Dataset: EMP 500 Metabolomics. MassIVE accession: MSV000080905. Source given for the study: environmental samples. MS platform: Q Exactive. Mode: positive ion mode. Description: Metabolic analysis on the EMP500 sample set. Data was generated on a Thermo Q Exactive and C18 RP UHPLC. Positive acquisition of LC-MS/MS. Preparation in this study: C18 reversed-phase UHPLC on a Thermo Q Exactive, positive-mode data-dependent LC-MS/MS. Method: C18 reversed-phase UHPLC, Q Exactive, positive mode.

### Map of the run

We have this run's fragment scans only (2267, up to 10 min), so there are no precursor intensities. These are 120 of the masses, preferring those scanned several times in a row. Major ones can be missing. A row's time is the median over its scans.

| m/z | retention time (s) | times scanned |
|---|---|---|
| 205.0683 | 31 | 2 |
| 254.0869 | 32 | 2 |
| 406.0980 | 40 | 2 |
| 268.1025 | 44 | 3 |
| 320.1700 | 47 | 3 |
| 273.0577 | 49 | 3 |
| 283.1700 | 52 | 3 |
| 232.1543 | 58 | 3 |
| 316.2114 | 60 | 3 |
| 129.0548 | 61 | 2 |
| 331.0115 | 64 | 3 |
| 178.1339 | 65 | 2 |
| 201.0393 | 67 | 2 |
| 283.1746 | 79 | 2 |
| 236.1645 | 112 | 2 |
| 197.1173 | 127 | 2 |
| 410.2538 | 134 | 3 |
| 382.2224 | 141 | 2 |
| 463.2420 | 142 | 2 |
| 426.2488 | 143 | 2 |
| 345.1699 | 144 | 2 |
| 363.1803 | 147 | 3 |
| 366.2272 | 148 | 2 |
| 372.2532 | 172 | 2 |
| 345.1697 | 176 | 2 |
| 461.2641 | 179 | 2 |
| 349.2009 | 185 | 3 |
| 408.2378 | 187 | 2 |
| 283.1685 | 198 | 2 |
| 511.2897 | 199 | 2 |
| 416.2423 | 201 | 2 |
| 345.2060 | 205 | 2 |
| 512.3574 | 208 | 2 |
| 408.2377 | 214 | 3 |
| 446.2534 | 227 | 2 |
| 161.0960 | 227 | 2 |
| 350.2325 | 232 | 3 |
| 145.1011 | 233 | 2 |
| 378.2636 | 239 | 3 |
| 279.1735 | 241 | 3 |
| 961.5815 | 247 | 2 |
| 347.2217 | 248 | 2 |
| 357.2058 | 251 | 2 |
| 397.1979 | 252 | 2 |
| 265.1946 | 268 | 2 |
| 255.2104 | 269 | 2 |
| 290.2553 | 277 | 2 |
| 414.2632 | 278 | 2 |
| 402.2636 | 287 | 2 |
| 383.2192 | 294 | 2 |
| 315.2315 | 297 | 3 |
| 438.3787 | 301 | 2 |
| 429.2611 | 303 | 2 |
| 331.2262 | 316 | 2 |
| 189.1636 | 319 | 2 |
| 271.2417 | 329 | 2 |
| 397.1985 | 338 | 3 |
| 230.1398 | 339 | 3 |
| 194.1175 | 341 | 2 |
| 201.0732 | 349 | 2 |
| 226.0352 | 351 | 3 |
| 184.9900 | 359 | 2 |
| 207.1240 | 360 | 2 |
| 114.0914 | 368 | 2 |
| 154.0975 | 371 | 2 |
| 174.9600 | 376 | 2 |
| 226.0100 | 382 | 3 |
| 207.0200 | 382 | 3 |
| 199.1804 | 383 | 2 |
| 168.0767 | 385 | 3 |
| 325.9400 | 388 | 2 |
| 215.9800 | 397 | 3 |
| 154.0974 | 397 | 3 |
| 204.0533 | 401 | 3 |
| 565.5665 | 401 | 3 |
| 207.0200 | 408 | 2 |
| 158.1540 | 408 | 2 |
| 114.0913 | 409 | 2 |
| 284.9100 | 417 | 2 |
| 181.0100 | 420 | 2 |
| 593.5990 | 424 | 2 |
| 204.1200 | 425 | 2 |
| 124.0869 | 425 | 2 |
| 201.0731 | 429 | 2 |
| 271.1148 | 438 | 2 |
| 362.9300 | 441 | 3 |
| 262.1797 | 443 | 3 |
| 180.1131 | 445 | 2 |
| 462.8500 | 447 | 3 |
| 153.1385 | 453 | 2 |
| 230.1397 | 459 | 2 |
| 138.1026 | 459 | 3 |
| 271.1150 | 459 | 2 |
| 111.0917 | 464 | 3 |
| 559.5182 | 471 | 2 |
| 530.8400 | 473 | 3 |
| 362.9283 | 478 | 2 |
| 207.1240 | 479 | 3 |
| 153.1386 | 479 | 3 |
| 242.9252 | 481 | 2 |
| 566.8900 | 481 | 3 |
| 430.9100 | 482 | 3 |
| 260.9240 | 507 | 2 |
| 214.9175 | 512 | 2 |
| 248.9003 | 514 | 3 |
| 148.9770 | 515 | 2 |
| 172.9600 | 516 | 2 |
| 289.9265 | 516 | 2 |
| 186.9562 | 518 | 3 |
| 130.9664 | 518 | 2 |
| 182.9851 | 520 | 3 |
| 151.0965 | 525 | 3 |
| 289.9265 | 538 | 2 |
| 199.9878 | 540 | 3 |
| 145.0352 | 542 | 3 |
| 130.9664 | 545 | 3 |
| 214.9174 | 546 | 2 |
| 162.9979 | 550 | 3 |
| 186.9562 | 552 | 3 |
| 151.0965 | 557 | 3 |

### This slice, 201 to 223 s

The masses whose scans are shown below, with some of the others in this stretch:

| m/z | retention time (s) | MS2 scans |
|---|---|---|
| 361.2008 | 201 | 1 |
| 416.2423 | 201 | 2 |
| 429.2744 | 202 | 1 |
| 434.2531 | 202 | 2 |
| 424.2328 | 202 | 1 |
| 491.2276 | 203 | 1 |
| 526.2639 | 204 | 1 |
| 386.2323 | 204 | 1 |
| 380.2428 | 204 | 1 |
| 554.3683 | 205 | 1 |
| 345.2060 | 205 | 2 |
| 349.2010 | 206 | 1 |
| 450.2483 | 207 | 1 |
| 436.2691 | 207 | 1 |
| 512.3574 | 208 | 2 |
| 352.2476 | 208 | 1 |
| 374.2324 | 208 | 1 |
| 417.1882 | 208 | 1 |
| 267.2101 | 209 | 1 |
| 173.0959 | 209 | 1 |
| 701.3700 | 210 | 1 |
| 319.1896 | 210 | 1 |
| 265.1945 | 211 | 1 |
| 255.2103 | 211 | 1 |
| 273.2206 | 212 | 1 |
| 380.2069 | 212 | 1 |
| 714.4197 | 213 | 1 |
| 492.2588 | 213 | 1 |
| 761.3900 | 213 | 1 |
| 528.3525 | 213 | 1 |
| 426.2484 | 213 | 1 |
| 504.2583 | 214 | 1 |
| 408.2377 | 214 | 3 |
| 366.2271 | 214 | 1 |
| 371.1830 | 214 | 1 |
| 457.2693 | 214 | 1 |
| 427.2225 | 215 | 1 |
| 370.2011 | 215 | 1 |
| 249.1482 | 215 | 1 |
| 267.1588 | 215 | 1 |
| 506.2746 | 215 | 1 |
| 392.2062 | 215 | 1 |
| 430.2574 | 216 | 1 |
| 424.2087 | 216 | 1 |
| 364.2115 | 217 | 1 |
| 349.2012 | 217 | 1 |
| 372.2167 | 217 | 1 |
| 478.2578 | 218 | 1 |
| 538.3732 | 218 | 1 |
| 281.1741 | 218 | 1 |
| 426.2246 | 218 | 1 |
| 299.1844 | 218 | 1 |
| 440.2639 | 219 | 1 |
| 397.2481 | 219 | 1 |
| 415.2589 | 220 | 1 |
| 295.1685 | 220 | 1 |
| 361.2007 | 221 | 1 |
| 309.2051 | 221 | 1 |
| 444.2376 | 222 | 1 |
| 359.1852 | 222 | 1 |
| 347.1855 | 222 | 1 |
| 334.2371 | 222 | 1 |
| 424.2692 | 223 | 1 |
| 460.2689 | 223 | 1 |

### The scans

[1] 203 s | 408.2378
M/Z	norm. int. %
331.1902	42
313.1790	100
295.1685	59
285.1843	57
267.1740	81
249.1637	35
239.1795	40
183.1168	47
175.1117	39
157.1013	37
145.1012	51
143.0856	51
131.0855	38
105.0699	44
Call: Ion C22H34NO6+, likely [M+NH4]+ of C22H30O6; structure open.
Annotated peaks: 105.0699 = C8H9+; 131.0855 = C10H11+; 143.0856 = C11H11+; 145.1012 = C11H13+; 157.1013 = C12H13+; 175.1117 = C12H15O+; 183.1168 = C14H15+; 239.1795 = C18H23+; 249.1637 = C19H21+; 267.1740 = C19H23O+; 285.1843 = C19H25O2+; 295.1685 = C20H23O2+; 313.1790 = C20H25O3+; 331.1902 = C20H27O4+ (C2H7NO2 lost)

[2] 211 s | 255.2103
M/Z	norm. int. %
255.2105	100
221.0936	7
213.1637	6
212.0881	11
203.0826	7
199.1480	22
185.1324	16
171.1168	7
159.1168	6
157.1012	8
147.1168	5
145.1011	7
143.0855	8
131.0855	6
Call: Tentative composition C19H27+.
Annotated peaks: 131.0855 = C10H11+; 143.0855 = C11H11+; 145.1011 = C11H13+; 147.1168 = C11H15+; 157.1012 = C12H13+ (C7H14 lost); 159.1168 = C12H15+ (C7H12 lost); 171.1168 = C13H15+ (C6H12 lost); 185.1324 = C14H17+ (C5H10 lost); 199.1480 = C15H19+ (C4H8 lost); 213.1637 = C16H21+ (C3H6 lost); 255.2105 = C19H27+ (precursor)

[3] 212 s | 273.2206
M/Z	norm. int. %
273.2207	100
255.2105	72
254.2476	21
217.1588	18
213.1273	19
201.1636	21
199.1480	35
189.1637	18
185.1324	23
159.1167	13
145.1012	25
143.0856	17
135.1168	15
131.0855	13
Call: The ion is C19H29O+.
Annotated peaks: 131.0855 = C10H11+; 135.1168 = C10H15+; 143.0856 = C11H11+; 145.1012 = C11H13+; 159.1167 = C12H15+; 185.1324 = C14H17+ (C5H12O lost); 189.1637 = C14H21+ (C5H8O lost); 199.1480 = C15H19+ (C4H10O lost); 201.1636 = C15H21+ (C4H8O lost); 217.1588 = C15H21O+ (C4H8 lost); 255.2105 = C19H27+ (H2O lost); 273.2207 = C19H29O+ (precursor)

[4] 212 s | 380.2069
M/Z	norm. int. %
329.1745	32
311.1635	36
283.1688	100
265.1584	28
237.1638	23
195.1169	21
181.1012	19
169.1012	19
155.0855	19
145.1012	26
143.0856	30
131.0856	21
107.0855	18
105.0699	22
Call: Ion C20H30NO6+, likely [M+NH4]+ of C20H26O6; structure open.
Annotated peaks: 105.0699 = C8H9+; 107.0855 = C8H11+; 131.0856 = C10H11+; 143.0856 = C11H11+; 145.1012 = C11H13+; 155.0855 = C12H11+; 169.1012 = C13H13+; 181.1012 = C14H13+; 195.1169 = C15H15+; 237.1638 = C18H21+; 265.1584 = C19H21O+; 283.1688 = C19H23O2+

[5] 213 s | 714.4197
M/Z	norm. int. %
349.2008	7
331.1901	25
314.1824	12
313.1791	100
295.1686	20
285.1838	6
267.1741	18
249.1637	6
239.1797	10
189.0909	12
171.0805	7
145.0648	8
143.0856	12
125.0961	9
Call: Tentative composition C40H60NO10+.
Annotated peaks: 125.0961 = C8H13O+; 143.0856 = C11H11+; 145.0648 = C10H9O+; 171.0805 = C12H11O+; 189.0909 = C12H13O2+; 239.1797 = C18H23+; 249.1637 = C19H21+; 267.1741 = C19H23O+; 285.1838 = C19H25O2+; 295.1686 = C20H23O2+; 313.1791 = C20H25O3+; 331.1901 = C20H27O4+; 349.2008 = C20H29O5+
Ranked candidates for C40H56O10 [M+NH4]+: Clerocidin, CC1CCC2(C)C(C=O)=CCCC2C1(C)CC1OC2OC3(O)C(OC(CC4(C)C(C)CCC5(C)C(C=O)=CCCC54)C34CO4)OC2(O)C12CO2: 0.38; something else: 0.62

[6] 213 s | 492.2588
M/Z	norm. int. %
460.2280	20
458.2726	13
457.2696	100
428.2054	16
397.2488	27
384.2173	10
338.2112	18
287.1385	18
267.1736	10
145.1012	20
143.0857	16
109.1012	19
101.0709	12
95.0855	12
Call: Tentative composition C26H38NO8+.

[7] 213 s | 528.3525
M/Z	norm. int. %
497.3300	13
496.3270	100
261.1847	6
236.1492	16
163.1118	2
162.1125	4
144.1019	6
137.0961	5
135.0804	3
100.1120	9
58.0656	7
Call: Tentative composition C28H50NO8+. This scan alone may not settle the call.
Annotated peaks: 137.0961 = C9H13O+; 236.1492 = C10H22NO5+; 261.1847 = C17H25O2+; 496.3270 = C27H46NO7+ (CH4O lost)

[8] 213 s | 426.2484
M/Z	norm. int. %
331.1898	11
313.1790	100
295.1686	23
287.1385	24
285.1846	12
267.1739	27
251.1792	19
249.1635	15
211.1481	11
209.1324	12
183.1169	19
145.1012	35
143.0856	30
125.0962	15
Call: Ion C22H36NO7+, likely [M+NH4]+ of C22H32O7; structure open.
Annotated peaks: 125.0962 = C8H13O+; 143.0856 = C11H11+; 145.1012 = C11H13+; 183.1169 = C14H15+; 209.1324 = C16H17+; 211.1481 = C16H19+; 249.1635 = C19H21+; 251.1792 = C19H23+; 267.1739 = C19H23O+; 285.1846 = C19H25O2+; 295.1686 = C20H23O2+; 313.1790 = C20H25O3+; 331.1898 = C20H27O4+

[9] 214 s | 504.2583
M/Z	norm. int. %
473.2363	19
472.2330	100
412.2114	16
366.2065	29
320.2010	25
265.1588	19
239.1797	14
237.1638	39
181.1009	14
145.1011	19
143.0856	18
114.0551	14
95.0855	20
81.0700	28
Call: Tentative composition C27H38NO8+.
Annotated peaks: 81.0700 = C6H9+; 95.0855 = C7H11+; 143.0856 = C11H11+; 145.1011 = C11H13+; 181.1009 = C14H13+; 237.1638 = C18H21+; 239.1797 = C18H23+; 265.1588 = C19H21O+; 320.2010 = C22H26NO+; 366.2065 = C23H28NO3+; 412.2114 = C24H30NO5+ (C3H8O3 lost); 472.2330 = C26H34NO7+ (CH4O lost)

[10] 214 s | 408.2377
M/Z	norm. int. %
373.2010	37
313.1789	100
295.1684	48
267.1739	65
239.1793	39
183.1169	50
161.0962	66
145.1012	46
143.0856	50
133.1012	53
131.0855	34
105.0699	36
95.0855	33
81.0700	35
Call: Ion C22H34NO6+, likely [M+NH4]+ of C22H30O6; structure open.
Annotated peaks: 81.0700 = C6H9+; 95.0855 = C7H11+; 105.0699 = C8H9+; 131.0855 = C10H11+; 133.1012 = C10H13+; 143.0856 = C11H11+; 145.1012 = C11H13+; 161.0962 = C11H13O+; 183.1169 = C14H15+; 239.1793 = C18H23+; 267.1739 = C19H23O+; 295.1684 = C20H23O2+; 313.1789 = C20H25O3+; 373.2010 = C22H29O5+ (H2O + NH3 lost)

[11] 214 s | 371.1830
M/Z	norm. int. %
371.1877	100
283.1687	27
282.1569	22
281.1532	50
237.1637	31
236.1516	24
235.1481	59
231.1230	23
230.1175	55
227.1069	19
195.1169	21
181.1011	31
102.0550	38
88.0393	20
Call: Tentative composition C20H28NaO5+. This scan alone may not settle the call.
Annotated peaks: 181.1011 = C14H13+; 195.1169 = C15H15+; 227.1069 = C15H15O2+; 235.1481 = C18H19+; 237.1637 = C18H21+; 281.1532 = C19H21O2+; 283.1687 = C19H23O2+

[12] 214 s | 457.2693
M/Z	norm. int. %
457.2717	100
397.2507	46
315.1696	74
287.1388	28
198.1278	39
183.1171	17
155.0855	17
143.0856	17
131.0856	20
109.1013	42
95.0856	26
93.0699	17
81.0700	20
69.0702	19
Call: Tentative composition C26H37N2O5+.
Annotated peaks: 69.0702 = C5H9+; 81.0700 = C6H9+; 93.0699 = C7H9+; 95.0856 = C7H11+; 109.1013 = C8H13+; 131.0856 = C10H11+; 143.0856 = C11H11+; 155.0855 = C12H11+; 183.1171 = C14H15+; 198.1278 = C14H16N+; 287.1388 = C16H19N2O3+; 315.1696 = C18H23N2O3+; 397.2507 = C24H33N2O3+ (C2H4O2 lost); 457.2717 = C26H37N2O5+ (precursor)

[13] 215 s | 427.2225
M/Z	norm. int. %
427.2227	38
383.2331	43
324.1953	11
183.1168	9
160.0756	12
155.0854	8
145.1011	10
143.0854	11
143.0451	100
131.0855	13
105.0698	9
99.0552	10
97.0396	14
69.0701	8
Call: Tentative formulas, best first: C24H31N2O5+, score 0.68. If C24H31N2O5+: peaks explained: 383.2331 C23H31N2O3+, 324.1953 C21H26NO2+, 183.1168 C14H15+, 160.0756 C10H10NO+, 155.0854 C12H11+, 145.1011 C11H13+, 143.0854 C11H11+, 143.0451 C5H7N2O3+, 131.0855 C10H11+, 105.0698 C8H9+, 99.0552 C4H7N2O+, 97.0396 C4H5N2O+, 69.0701 C5H9+. Neutral losses: CO2 to 383.2331.

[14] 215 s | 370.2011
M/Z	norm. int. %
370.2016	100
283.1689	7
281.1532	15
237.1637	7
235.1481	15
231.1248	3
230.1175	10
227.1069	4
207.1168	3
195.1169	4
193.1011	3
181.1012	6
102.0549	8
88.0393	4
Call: Tentative composition C22H28NO4+.
Annotated peaks: 88.0393 = C3H6NO2+; 102.0549 = C4H8NO2+; 181.1012 = C14H13+; 193.1011 = C15H13+; 195.1169 = C15H15+; 207.1168 = C16H15+; 227.1069 = C15H15O2+; 230.1175 = C14H16NO2+; 231.1248 = C14H17NO2+•; 235.1481 = C18H19+; 237.1637 = C18H21+; 281.1532 = C19H21O2+ (C3H7NO2 lost); 283.1689 = C19H23O2+ (C3H5NO2 lost); 370.2016 = C22H28NO4+ (precursor)

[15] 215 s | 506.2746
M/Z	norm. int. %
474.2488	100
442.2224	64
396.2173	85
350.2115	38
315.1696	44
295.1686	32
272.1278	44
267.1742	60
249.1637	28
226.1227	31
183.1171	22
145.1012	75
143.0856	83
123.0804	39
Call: Tentative composition C27H40NO8+.
Annotated peaks: 123.0804 = C8H11O+; 143.0856 = C11H11+; 145.1012 = C11H13+; 183.1171 = C14H15+; 226.1227 = C15H16NO+; 249.1637 = C19H21+; 267.1742 = C19H23O+; 272.1278 = C16H18NO3+; 295.1686 = C20H23O2+; 315.1696 = C15H25NO6+•; 396.2173 = C24H30NO4+; 442.2224 = C25H32NO6+; 474.2488 = C26H36NO7+ (CH4O lost)

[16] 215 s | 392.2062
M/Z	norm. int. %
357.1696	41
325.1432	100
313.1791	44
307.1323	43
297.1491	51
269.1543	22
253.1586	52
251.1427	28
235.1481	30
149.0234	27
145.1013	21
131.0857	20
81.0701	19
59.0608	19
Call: [M+NH4]+ of C21H26O6, probably COC(=O)C1(O)C=CCC2C3(C)CC(c4ccoc4)OC(=O)C3CCC21C.
Annotated peaks: 81.0701 = C6H9+; 131.0857 = C10H11+; 145.1013 = C11H13+; 149.0234 = C8H5O3+; 235.1481 = C18H19+; 251.1427 = C18H19O+; 253.1586 = C18H21O+; 269.1543 = C18H21O2+; 297.1491 = C19H21O3+; 307.1323 = C20H19O3+; 313.1791 = C20H25O3+ (CH5NO3 lost); 325.1432 = C20H21O4+; 357.1696 = C21H25O5+ (H2O + NH3 lost)
Ranked candidates for C21H26O6 [M+NH4]+: COC(=O)C1(O)C=CCC2C3(C)CC(c4ccoc4)OC(=O)C3CCC21C: 0.76; something else: 0.24

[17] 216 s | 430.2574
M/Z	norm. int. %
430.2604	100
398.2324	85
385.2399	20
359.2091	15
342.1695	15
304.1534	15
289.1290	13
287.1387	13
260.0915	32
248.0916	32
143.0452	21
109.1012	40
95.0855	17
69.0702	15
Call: Ion C25H36NO5+, likely [M+H]+ of C25H35NO5; structure open.
Annotated peaks: 69.0702 = C5H9+; 95.0855 = C7H11+; 109.1012 = C8H13+; 248.0916 = C13H14NO4+; 260.0915 = C14H14NO4+; 304.1534 = C17H22NO4+; 342.1695 = C20H24NO4+ (C5H12O lost); 359.2091 = C21H29NO4+•; 398.2324 = C24H32NO4+ (CH4O lost); 430.2604 = C25H36NO5+ (precursor)
Ranked candidates for C25H35NO5 [M+H]+: SMTP-1, CC(C)=CCCC(C)=CCCC1(C)Oc2c(c(O)cc3c2CN(CCO)C3=O)CC1O: 0.09; Stachybotramide, CC1CCC2C(C)(C)C(O)CCC2(C)C12Cc1c(O)cc3c(c1O2)CN(CCO)C3=O: 0.05; something else: 0.86

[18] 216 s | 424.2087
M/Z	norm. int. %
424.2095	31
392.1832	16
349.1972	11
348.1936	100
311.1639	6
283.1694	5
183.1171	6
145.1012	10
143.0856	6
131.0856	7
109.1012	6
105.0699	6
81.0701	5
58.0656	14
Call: The ion is C23H31NNaO5+.
Annotated peaks: 58.0656 = C3H8N+; 81.0701 = C6H9+; 105.0699 = C8H9+; 109.1012 = C8H13+; 131.0856 = C10H11+; 143.0856 = C11H11+; 145.1012 = C11H13+; 183.1171 = C14H15+; 283.1694 = C19H23O2+; 311.1639 = C20H23O3+; 348.1936 = C21H27NNaO2+ (C2H4O3 lost); 392.1832 = C22H27NNaO4+ (CH4O lost); 424.2095 = C23H31NNaO5+ (precursor)

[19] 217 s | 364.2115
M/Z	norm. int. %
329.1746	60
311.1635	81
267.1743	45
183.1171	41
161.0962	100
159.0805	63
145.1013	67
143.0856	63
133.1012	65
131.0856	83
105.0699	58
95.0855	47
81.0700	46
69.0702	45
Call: Ion C20H30NO5+, likely [M+NH4]+ of C20H26O5; structure open.
Annotated peaks: 69.0702 = C5H9+; 81.0700 = C6H9+; 95.0855 = C7H11+; 105.0699 = C8H9+; 131.0856 = C10H11+; 133.1012 = C10H13+; 143.0856 = C11H11+; 145.1013 = C11H13+; 159.0805 = C11H11O+; 161.0962 = C11H13O+; 183.1171 = C14H15+; 267.1743 = C19H23O+; 311.1635 = C20H23O3+ (2 H2O + NH3 lost); 329.1746 = C20H25O4+ (H2O + NH3 lost)

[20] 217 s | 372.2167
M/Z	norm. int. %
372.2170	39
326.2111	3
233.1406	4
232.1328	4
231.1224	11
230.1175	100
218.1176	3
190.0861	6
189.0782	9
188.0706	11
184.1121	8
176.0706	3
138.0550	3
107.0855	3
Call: The ion is C22H30NO4+.
Annotated peaks: 184.1121 = C13H14N+; 188.0706 = C11H10NO2+; 190.0861 = C11H12NO2+; 230.1175 = C14H16NO2+; 232.1328 = C14H18NO2+; 372.2170 = C22H30NO4+ (precursor)

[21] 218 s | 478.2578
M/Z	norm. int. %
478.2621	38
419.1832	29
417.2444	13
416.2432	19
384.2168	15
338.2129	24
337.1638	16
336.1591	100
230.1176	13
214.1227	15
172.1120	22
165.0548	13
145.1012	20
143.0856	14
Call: The ion is C29H36NO5+.
Annotated peaks: 143.0856 = C11H11+; 145.1012 = C11H13+; 165.0548 = C9H9O3+; 172.1120 = C12H14N+; 214.1227 = C14H16NO+; 230.1176 = C14H16NO2+; 336.1591 = C21H22NO3+; 338.2129 = C22H28NO2+; 384.2168 = C23H30NO4+ (C6H6O lost); 417.2444 = C28H33O3+ (CH3NO2 lost); 419.1832 = C26H27O5+ (C3H9N lost); 478.2621 = C29H36NO5+ (precursor)

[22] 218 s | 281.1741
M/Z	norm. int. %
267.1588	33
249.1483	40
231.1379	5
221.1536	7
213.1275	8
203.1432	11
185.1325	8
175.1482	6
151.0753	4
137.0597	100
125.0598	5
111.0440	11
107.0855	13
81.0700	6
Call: Ion C16H25O4+, likely [M+H]+ of C16H24O4; structure open.
Annotated peaks: 81.0700 = C6H9+; 107.0855 = C8H11+; 111.0440 = C6H7O2+; 125.0598 = C7H9O2+; 137.0597 = C8H9O2+; 151.0753 = C9H11O2+; 175.1482 = C13H19+; 185.1325 = C14H17+; 203.1432 = C14H19O+ (C2H6O3 lost); 213.1275 = C15H17O+; 221.1536 = C14H21O2+ (C2H4O2 lost); 231.1379 = C15H19O2+; 249.1483 = C15H21O3+ (CH4O lost); 267.1588 = C15H23O4+ (CH2 lost)

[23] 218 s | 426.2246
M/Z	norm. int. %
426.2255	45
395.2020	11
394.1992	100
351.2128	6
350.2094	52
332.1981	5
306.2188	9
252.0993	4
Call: Ion C23H33NNaO5+, likely [M+Na]+ of C23H33NO5; structure open.
Annotated peaks: 306.2188 = C20H29NNa+; 332.1981 = C21H27NNaO+ (C2H6O4 lost); 394.1992 = C22H29NNaO4+ (CH4O lost); 426.2255 = C23H33NNaO5+ (precursor)

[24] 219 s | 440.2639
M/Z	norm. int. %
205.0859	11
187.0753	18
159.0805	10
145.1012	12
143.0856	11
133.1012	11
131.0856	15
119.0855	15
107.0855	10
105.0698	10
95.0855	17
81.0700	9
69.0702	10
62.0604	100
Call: Tentative formulas, best first: C23H38NO7+, score 0.71. If C23H38NO7+: fragment formulas: 205.0859 C12H13O3+, 187.0753 C12H11O2+, 159.0805 C11H11O+, 145.1012 C11H13+, 143.0856 C11H11+, 133.1012 C10H13+, 131.0856 C10H11+, 119.0855 C9H11+, 107.0855 C8H11+, 105.0698 C8H9+, 95.0855 C7H11+, 81.0700 C6H9+, 69.0702 C5H9+.

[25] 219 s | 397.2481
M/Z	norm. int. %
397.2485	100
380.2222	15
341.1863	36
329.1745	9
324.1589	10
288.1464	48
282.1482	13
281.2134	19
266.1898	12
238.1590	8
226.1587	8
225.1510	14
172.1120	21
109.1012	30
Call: Tentative formulas, best first: C24H33N2O3+, score 0.88. The first would be C24H32N2O3 as [M+H]+. If C24H33N2O3+: fragment formulas: 380.2222 C24H30NO3+, 341.1863 C20H25N2O3+, 324.1589 C20H22NO3+, 282.1482 C18H20NO2+, 266.1898 C19H24N+, 238.1590 C17H20N+, 226.1587 C16H20N+, 172.1120 C12H14N+, 109.1012 C8H13+. Neutral losses: NH3 to 380.2222, C4H8 to 341.1863.

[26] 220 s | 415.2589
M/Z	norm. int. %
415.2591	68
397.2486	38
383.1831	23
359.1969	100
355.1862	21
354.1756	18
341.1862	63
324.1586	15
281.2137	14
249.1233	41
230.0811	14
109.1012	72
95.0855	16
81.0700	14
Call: Ion C24H35N2O4+, likely [M+H]+ of C24H34N2O4; structure open.
Annotated peaks: 81.0700 = C6H9+; 95.0855 = C7H11+; 109.1012 = C8H13+; 230.0811 = C13H12NO3+; 249.1233 = C13H17N2O3+; 281.2137 = C20H27N+•; 341.1862 = C20H25N2O3+ (C4H10O lost); 359.1969 = C20H27N2O4+ (C4H8 lost); 397.2486 = C24H33N2O3+ (H2O lost); 415.2591 = C24H35N2O4+ (precursor)

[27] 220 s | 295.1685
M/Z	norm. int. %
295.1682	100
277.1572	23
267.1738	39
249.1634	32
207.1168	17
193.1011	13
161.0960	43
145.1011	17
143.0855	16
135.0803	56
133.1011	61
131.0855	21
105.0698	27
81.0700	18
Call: The ion is C20H23O2+.
Annotated peaks: 81.0700 = C6H9+; 105.0698 = C8H9+; 131.0855 = C10H11+; 133.1011 = C10H13+; 135.0803 = C9H11O+; 143.0855 = C11H11+; 145.1011 = C11H13+; 161.0960 = C11H13O+; 193.1011 = C15H13+; 207.1168 = C16H15+ (C4H8O2 lost); 249.1634 = C19H21+ (CH2O2 lost); 267.1738 = C19H23O+ (CO lost); 277.1572 = C20H21O+ (H2O lost); 295.1682 = C20H23O2+ (precursor)

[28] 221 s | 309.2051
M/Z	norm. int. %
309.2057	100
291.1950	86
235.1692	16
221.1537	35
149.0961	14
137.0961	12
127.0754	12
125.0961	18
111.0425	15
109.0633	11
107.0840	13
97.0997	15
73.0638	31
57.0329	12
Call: Tentative composition C18H29O4+.
Annotated peaks: 57.0329 = C3H5O+; 125.0961 = C8H13O+; 127.0754 = C7H11O2+; 137.0961 = C9H13O+; 149.0961 = C10H13O+; 221.1537 = C14H21O2+ (C4H8O2 lost); 235.1692 = C15H23O2+ (C3H6O2 lost); 291.1950 = C18H27O3+ (H2O lost); 309.2057 = C18H29O4+ (precursor)

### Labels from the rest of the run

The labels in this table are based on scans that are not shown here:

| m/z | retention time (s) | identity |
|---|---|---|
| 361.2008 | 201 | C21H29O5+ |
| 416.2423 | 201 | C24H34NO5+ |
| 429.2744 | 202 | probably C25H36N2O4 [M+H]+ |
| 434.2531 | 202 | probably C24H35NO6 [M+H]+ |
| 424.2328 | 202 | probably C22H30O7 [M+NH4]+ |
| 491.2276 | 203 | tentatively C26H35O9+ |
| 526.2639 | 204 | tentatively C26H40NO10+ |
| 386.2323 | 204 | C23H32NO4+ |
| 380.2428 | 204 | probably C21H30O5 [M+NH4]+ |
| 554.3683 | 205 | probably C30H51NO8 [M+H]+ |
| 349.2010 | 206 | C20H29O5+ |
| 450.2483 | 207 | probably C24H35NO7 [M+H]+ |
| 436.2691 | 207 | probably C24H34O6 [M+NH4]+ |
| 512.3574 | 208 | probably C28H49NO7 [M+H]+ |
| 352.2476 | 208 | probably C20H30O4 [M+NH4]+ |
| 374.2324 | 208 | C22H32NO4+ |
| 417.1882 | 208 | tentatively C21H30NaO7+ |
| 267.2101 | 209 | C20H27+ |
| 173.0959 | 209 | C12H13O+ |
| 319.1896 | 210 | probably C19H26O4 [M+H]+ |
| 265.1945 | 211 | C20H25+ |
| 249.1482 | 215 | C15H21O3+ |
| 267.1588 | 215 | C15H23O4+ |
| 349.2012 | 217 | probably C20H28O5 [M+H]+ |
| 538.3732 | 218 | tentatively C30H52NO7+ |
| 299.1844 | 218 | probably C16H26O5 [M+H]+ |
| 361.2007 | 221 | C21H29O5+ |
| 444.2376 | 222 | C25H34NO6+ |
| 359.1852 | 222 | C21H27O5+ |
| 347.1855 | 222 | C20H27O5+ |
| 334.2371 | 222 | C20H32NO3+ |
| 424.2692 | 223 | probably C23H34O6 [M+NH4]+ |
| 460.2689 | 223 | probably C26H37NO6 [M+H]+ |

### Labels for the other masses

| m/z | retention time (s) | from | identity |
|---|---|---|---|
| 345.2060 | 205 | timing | probably [M+H-H2O]+ of the molecule that gives 380.2428 (C21H30O5) |
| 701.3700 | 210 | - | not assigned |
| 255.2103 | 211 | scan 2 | tentatively C19H27+ |
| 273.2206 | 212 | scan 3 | C19H29O+ |
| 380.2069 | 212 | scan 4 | probably C20H26O6 [M+NH4]+ |
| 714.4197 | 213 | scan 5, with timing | probably [2M+NH4]+ of the molecule that gives 349.2012 (C20H28O5) |
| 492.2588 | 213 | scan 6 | tentatively C26H38NO8+ |
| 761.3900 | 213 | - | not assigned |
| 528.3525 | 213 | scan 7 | tentatively C28H50NO8+ |
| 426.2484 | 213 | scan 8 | probably C22H32O7 [M+NH4]+ |
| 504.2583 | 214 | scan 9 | tentatively C27H38NO8+ |
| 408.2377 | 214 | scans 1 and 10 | probably C22H30O6 [M+NH4]+ |
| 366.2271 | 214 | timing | probably [M+NH4]+ of the molecule that gives 349.2012 (C20H28O5) |
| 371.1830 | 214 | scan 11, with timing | probably [M+Na]+ of the molecule that gives 349.2012 (C20H28O5) |
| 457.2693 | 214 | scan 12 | tentatively C26H37N2O5+ |
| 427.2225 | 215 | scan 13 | not assigned |
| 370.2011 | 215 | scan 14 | tentatively C22H28NO4+ |
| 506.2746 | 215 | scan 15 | tentatively C27H40NO8+ |
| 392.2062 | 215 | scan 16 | likely COC(=O)C1(O)C=CCC2C3(C)CC(c4ccoc4)OC(=O)C3CCC21C, C21H26O6 [M+NH4]+ |
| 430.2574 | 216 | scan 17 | probably C25H35NO5 [M+H]+ |
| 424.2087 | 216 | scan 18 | C23H31NNaO5+ |
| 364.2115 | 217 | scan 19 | probably C20H26O5 [M+NH4]+ |
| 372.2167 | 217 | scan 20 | C22H30NO4+ |
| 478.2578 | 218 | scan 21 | C29H36NO5+ |
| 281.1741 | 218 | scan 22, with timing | probably [M+H-H2O]+ of the molecule that gives 299.1844 (C16H26O5) |
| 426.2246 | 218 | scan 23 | probably C23H33NO5 [M+Na]+ |
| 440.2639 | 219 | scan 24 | not assigned |
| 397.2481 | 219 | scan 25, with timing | probably [M+H-H2O]+ of the molecule that gives 415.2589 (C24H34N2O4) |
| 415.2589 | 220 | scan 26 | probably C24H34N2O4 [M+H]+ |
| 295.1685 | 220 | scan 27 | C20H23O2+ |
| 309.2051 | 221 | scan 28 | tentatively C18H29O4+ |

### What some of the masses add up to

- At 204 s, 2 masses probably come from one molecule, C21H30O5: 380.2428 [M+NH4]+ and 345.2060 [M+H-H2O]+.
- At 217 s, 4 masses probably come from one molecule, C20H28O5: 349.2012 [M+H]+, 371.1830 [M+Na]+, 366.2271 [M+NH4]+ and 714.4197 [2M+NH4]+.
- At 218 s, 2 masses probably come from one molecule, C16H26O5: 299.1844 [M+H]+ and 281.1741 [M+H-H2O]+.
- At 220 s, 2 masses probably come from one molecule, C24H34N2O4: 415.2589 [M+H]+ and 397.2481 [M+H-H2O]+.